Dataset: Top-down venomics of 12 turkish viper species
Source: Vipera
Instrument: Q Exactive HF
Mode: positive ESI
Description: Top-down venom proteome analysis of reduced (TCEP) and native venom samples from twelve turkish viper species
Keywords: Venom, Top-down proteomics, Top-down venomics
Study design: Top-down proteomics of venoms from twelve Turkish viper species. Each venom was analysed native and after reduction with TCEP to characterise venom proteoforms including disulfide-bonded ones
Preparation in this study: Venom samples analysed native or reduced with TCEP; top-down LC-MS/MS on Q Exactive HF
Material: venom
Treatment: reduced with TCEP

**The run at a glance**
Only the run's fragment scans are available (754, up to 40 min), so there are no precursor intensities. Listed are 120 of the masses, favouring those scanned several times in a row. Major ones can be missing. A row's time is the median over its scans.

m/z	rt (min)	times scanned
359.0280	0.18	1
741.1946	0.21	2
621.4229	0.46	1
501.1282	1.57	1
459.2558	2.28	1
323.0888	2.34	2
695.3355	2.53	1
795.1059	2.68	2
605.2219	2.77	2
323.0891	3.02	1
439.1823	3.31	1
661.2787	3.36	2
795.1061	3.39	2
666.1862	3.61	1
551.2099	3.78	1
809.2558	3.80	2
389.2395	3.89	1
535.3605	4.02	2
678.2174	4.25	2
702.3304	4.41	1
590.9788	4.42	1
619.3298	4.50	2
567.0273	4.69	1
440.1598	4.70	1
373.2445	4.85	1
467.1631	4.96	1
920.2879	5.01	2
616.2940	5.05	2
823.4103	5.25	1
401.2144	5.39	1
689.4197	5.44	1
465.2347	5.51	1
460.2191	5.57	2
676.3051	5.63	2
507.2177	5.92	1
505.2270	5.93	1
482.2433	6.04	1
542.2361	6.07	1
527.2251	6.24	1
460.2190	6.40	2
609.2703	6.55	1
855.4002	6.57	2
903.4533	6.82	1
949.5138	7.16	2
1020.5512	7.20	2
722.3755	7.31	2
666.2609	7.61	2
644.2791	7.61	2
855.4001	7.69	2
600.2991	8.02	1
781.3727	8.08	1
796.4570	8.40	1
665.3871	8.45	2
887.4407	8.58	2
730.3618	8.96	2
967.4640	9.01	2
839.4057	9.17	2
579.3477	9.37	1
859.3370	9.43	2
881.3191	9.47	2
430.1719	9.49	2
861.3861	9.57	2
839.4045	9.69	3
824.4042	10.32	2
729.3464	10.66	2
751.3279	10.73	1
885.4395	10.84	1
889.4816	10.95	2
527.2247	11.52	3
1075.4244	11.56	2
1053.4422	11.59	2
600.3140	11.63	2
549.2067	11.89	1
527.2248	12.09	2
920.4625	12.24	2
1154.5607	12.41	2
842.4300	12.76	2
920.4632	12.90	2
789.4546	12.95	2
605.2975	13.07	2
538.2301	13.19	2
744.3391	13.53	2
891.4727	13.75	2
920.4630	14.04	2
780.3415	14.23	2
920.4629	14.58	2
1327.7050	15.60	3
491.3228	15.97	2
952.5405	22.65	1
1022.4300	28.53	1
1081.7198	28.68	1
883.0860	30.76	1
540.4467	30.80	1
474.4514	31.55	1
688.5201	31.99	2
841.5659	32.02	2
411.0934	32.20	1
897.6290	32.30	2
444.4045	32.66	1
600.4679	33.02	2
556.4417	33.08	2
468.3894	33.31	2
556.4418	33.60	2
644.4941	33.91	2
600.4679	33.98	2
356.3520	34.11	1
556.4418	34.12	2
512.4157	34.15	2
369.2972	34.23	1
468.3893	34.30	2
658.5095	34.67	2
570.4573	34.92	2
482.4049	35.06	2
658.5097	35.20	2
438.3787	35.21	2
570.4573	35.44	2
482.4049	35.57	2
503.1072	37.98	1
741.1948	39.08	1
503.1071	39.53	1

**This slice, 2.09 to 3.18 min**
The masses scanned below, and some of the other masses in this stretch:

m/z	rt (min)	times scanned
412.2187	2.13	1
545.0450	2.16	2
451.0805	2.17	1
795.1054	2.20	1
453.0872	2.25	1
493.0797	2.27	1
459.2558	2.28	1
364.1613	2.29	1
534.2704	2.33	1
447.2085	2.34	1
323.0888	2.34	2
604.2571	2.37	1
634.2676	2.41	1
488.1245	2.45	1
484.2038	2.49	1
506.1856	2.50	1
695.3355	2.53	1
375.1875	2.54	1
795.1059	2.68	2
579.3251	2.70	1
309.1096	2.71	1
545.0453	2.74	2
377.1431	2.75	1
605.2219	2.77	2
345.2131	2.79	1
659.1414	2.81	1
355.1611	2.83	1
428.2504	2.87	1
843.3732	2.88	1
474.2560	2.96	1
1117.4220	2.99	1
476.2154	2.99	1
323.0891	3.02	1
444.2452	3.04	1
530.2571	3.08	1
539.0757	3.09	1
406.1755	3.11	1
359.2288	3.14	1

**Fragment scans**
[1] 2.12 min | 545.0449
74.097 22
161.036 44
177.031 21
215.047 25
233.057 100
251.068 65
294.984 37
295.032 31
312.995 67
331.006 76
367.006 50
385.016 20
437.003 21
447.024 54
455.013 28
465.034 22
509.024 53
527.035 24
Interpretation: Neutral losses: H2O to 527.035, 2 H2O to 509.024.

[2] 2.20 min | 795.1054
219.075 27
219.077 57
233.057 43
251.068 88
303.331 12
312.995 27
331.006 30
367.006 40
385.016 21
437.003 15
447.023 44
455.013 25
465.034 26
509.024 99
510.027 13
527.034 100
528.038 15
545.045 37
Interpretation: Not annotated.

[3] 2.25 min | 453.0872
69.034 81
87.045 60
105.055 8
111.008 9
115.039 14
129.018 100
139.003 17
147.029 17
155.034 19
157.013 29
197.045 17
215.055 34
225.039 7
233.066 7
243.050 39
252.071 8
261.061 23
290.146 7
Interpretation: Ion C16H21O15+, likely [M+H]+ of C16H20O15; structure open. Confidence 0.81.
Annotated peaks:
  69.034: C4H5O+
  87.045: C4H7O2+
  105.055: C4H9O3+
  111.008: C5H3O3+
  115.039: C5H7O3+
  129.018: C5H5O4+
  147.029: C5H7O5+
  155.034: C7H7O4+
  157.013: C6H5O5+
  197.045: C9H9O5+
  215.055: C9H11O6+
  225.039: C10H9O6+
  233.066: C9H13O7+
  243.050: C10H11O7+
  261.061: C10H13O8+

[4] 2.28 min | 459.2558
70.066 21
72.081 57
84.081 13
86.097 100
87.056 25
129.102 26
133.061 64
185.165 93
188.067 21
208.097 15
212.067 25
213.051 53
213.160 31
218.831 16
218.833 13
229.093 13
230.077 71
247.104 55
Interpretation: Ion C19H35N6O7+, likely [M+H]+ of C19H34N6O7; structure open. Confidence 0.84.
Annotated peaks:
  70.066: C4H8N+
  72.081: C4H10N+
  84.081: C5H10N+
  86.097: C5H12N+
  87.056: C3H7N2O+
  133.061: C4H9N2O3+
  185.165: C10H21N2O+
  188.067: C6H10N3O4+
  208.097: C11H14NO3+
  212.067: C8H10N3O4+
  213.051: C8H9N2O5+
  213.160: C11H21N2O2+
  229.093: C8H13N4O4+
  230.077: C8H12N3O5+
  247.104: C8H15N4O5+
Chance of each structure for C19H34N6O7 [M+H]+:
  CC(C)CC(N)C(=O)NC(C(=O)NC(CC(N)=O)C(=O)NC(CC(N)=O)C(=O)O)C(C)C (in silico) 10%
  CCC(C)C(N)C(=O)NC(C(=O)NC(CC(N)=O)C(=O)NC(CC(N)=O)C(=O)O)C(C)C (in silico) 4%
  none of these 86%

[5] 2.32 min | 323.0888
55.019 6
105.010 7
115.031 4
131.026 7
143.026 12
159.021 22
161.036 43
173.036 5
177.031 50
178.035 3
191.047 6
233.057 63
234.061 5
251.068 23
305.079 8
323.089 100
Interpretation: Likely metal adduct ion. Confidence 0.57.

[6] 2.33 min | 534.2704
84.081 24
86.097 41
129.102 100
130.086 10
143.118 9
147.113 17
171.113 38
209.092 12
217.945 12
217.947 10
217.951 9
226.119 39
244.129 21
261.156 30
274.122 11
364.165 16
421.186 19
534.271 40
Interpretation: Ion formula probably C28H40NO9+. The call may need more than this one scan.

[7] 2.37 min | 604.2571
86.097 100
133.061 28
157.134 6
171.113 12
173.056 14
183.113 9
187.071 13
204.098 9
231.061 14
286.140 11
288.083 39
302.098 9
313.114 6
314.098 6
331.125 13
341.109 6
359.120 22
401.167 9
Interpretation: By mass alone: 173.056 C6H9N2O4+, 171.113 C8H15N2O2+, 157.134 C8H17N2O+, 86.097 C5H12N+.

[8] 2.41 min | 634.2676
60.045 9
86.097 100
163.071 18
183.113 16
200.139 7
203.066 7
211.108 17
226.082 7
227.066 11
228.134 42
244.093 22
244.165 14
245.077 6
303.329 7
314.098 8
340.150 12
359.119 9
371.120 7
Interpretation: By mass alone: 86.097 C5H12N+.

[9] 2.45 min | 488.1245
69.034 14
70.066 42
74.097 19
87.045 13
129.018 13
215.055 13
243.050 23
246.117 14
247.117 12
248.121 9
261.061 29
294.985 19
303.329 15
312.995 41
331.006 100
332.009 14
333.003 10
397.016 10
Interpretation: Composition C16H26NO16+; not identified further. A better scan would help confirm this.

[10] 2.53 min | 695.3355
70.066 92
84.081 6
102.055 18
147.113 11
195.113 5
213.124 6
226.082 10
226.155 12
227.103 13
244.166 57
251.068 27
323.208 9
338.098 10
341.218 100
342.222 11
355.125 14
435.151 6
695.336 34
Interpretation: By mass alone: 147.113 C6H15N2O2+, 102.055 C4H8NO2+.

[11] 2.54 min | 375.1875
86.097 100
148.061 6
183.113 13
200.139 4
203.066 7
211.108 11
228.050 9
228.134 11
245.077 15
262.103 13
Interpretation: Ion C15H27N4O7+, likely [M+H]+ of C15H26N4O7; structure open. Confidence 0.97.
Annotated peaks:
  86.097: C5H12N+
  148.061: C5H10NO4+
  183.113: C9H15N2O2+
  200.139: C9H18N3O2+
  203.066: C7H11N2O5+
  211.108: C10H15N2O3+
  228.050: C9H10NO6+
  228.134: C10H18N3O3+
  245.077: C9H13N2O6+
  262.103: C9H16N3O6+
Chance of each structure for C15H26N4O7 [M+H]+:
  Leu-Asn-Glu, CC(C)CC(N)C(=O)NC(CC(N)=O)C(=O)NC(CCC(=O)O)C(=O)O 27%
  Ile-Asn-Glu, CCC(C)C(N)C(=O)NC(CC(N)=O)C(=O)NC(CCC(=O)O)C(=O)O 6%
  none of these 67%

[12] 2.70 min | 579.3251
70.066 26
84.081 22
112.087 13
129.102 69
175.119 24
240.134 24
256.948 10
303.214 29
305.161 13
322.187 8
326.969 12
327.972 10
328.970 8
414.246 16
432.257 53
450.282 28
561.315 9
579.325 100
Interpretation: Ion formula probably C26H43N8O7+. Confidence 0.81.
Annotated peaks:
  70.066: C4H8N+
  84.081: C5H10N+
  112.087: C5H10N3+
  175.119: C6H15N4O2+
  240.134: C11H18N3O3+
  303.214: C12H27N6O3+
  305.161: C15H21N4O3+
  414.246: C17H32N7O5+
  432.257: C17H34N7O6+
  450.282: C21H36N7O4+
  561.315: C26H41N8O6+
  579.325: C26H43N8O7+ precursor

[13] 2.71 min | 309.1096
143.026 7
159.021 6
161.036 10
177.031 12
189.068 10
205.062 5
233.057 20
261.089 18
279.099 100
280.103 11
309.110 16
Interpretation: Likely metal adduct ion. Confidence 0.56.

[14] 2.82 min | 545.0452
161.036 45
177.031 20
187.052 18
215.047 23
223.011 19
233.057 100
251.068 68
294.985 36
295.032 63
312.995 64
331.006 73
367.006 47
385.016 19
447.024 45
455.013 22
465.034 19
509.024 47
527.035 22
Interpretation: Neutral losses: H2O to 527.035, 2 H2O to 509.024.

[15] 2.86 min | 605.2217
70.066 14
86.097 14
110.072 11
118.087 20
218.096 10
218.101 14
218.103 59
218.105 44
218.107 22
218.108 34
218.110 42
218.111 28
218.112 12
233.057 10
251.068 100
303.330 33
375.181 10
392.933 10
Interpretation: By mass alone: 118.087 C5H12NO2+, 110.072 C5H8N3+.

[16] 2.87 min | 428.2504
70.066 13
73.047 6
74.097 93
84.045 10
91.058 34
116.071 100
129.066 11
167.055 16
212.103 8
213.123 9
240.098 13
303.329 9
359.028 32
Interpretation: Ion formula probably C19H34N5O6+. Confidence 0.51.
Annotated peaks:
  70.066: C4H8N+
  74.097: C4H12N+
  84.045: C4H6NO+
  116.071: C5H10NO2+
  129.066: C5H9N2O2+
  212.103: C9H14N3O3+
  213.123: C10H17N2O3+
  240.098: C10H14N3O4+

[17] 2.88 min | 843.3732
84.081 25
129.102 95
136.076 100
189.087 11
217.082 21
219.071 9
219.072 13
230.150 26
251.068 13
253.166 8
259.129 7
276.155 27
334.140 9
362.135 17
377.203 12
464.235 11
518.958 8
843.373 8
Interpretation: By mass alone: 136.076 C8H10NO+.

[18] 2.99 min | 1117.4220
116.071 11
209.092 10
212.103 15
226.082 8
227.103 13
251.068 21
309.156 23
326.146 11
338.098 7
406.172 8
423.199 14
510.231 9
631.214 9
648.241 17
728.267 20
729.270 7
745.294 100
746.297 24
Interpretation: By mass alone: 116.071 C5H10NO2+.

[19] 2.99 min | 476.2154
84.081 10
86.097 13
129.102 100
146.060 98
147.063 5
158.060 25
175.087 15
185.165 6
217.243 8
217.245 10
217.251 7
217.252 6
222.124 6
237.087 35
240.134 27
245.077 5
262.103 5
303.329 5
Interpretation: Ion C22H30N5O7+, likely [M+H]+ of C22H29N5O7; structure open. Confidence 0.73.
Annotated peaks:
  84.081: C5H10N+
  86.097: C5H12N+
  146.060: C9H8NO+
  158.060: C10H8NO+
  175.087: C10H11N2O+
  185.165: C10H21N2O+
  222.124: C11H16N3O2+
  237.087: C11H13N2O4+
  240.134: C11H18N3O3+
  245.077: C9H13N2O6+
  262.103: C9H16N3O6+
Chance of each structure for C22H29N5O7 [M+H]+:
  NCCCCC(NC(=O)C1CCC(=O)N1)C(=O)NC(CC1(O)C(=O)Nc2ccccc21)C(=O)O (in silico) 19%
  none of these 81%

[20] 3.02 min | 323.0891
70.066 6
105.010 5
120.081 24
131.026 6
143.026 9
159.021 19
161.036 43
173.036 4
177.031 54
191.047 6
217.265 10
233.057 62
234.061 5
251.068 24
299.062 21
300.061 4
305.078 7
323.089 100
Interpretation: Likely metal adduct ion. Confidence 0.57.

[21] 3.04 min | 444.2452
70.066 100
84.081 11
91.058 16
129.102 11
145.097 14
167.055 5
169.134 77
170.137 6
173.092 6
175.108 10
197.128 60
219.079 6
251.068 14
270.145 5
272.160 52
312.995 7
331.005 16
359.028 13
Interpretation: Ion C19H34N5O7+, likely [M+H]+ of C19H33N5O7; structure open. Confidence 0.84.
Annotated peaks:
  70.066: C4H8N+
  84.081: C5H10N+
  145.097: C6H13N2O2+
  169.134: C9H17N2O+
  173.092: C7H13N2O3+
  175.108: C7H15N2O3+
  197.128: C10H17N2O2+
  270.145: C12H20N3O4+
  272.160: C12H22N3O4+
Chance of each structure for C19H33N5O7 [M+H]+:
  CC(N)C(=O)NC(C(=O)N1CCCC1C(=O)NC(C(=O)NCC(=O)O)C(C)C)C(C)O (in silico) 10%
  none of these 90%

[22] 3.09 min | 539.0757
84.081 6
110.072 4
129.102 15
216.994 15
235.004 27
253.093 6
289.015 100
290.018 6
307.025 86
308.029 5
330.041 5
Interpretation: By mass alone: 84.081 C5H10N+.

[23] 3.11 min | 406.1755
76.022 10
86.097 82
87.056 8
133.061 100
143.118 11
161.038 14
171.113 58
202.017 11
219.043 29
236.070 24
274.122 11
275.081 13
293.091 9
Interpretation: Ion C15H28N5O6S+, likely [M+H]+ of C15H27N5O6S; structure open. Confidence 1.00.
Annotated peaks:
  76.022: C2H6NS+
  86.097: C5H12N+
  87.056: C3H7N2O+
  133.061: C4H9N2O3+
  143.118: C7H15N2O+
  171.113: C8H15N2O2+
  202.017: C7H8NO4S+
  236.070: C7H14N3O4S+
  274.122: C11H20N3O3S+
  275.081: C9H15N4O4S+
  293.091: C9H17N4O5S+

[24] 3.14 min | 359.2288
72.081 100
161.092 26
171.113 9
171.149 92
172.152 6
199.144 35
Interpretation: Tentatively CC(NC(=O)C(C)NC(=O)C(NC(=O)C(N)C(C)C)C(C)C)C(=O)O or a related isomer (C16H30N4O5, [M+H]+). Confidence 0.67.
Annotated peaks:
  72.081: C4H10N+
  161.092: C6H13N2O3+
  171.113: C8H15N2O2+
  171.149: C9H19N2O+
  199.144: C10H19N2O2+

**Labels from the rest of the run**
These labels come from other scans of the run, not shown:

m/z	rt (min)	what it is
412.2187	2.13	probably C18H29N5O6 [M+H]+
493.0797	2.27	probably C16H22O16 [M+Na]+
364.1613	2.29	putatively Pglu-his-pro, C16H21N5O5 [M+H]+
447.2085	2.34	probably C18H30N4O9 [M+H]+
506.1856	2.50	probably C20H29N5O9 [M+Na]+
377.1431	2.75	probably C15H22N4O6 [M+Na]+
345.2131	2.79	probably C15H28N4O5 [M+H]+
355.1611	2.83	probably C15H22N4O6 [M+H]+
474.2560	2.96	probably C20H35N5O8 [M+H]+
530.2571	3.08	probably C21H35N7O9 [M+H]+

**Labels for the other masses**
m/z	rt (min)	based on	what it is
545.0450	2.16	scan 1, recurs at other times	not assigned (perhaps background, or a peak's tail)
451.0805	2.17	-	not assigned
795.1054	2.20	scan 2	not assigned
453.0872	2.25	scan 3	probably C16H20O15 [M+H]+
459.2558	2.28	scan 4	probably C19H34N6O7 [M+H]+
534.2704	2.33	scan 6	tentatively C28H40NO9+
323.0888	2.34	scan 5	probably a metal adduct ion
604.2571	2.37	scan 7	not assigned
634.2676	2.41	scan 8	not assigned
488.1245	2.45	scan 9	probably C16H26NO16+
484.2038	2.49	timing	probably [M+H]+ of the molecule that gives 506.1856 (C20H29N5O9)
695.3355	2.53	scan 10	not assigned
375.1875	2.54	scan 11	probably C15H26N4O7 [M+H]+
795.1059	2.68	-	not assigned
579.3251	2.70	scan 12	tentatively C26H43N8O7+
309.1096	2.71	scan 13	probably a metal adduct ion
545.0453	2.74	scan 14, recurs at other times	not assigned (perhaps background, or a peak's tail)
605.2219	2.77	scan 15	not assigned
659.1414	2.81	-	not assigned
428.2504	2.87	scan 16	tentatively C19H34N5O6+
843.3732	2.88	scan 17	not assigned
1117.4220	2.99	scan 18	not assigned
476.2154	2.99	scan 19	probably C22H29N5O7 [M+H]+
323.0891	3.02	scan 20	probably a metal adduct ion
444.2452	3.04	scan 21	probably C19H33N5O7 [M+H]+
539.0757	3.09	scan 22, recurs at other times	not assigned (perhaps background, or a peak's tail)
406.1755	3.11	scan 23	probably C15H27N5O6S [M+H]+
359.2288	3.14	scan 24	tentatively CC(NC(=O)C(C)NC(=O)C(NC(=O)C(N)C(C)C)C(C)C)C(=O)O or an isomer, C16H30N4O5 [M+H]+

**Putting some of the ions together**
- At 2.50 min, 2 masses probably come from one molecule, C20H29N5O9: 506.1856 [M+Na]+ and 484.2038 [M+H]+.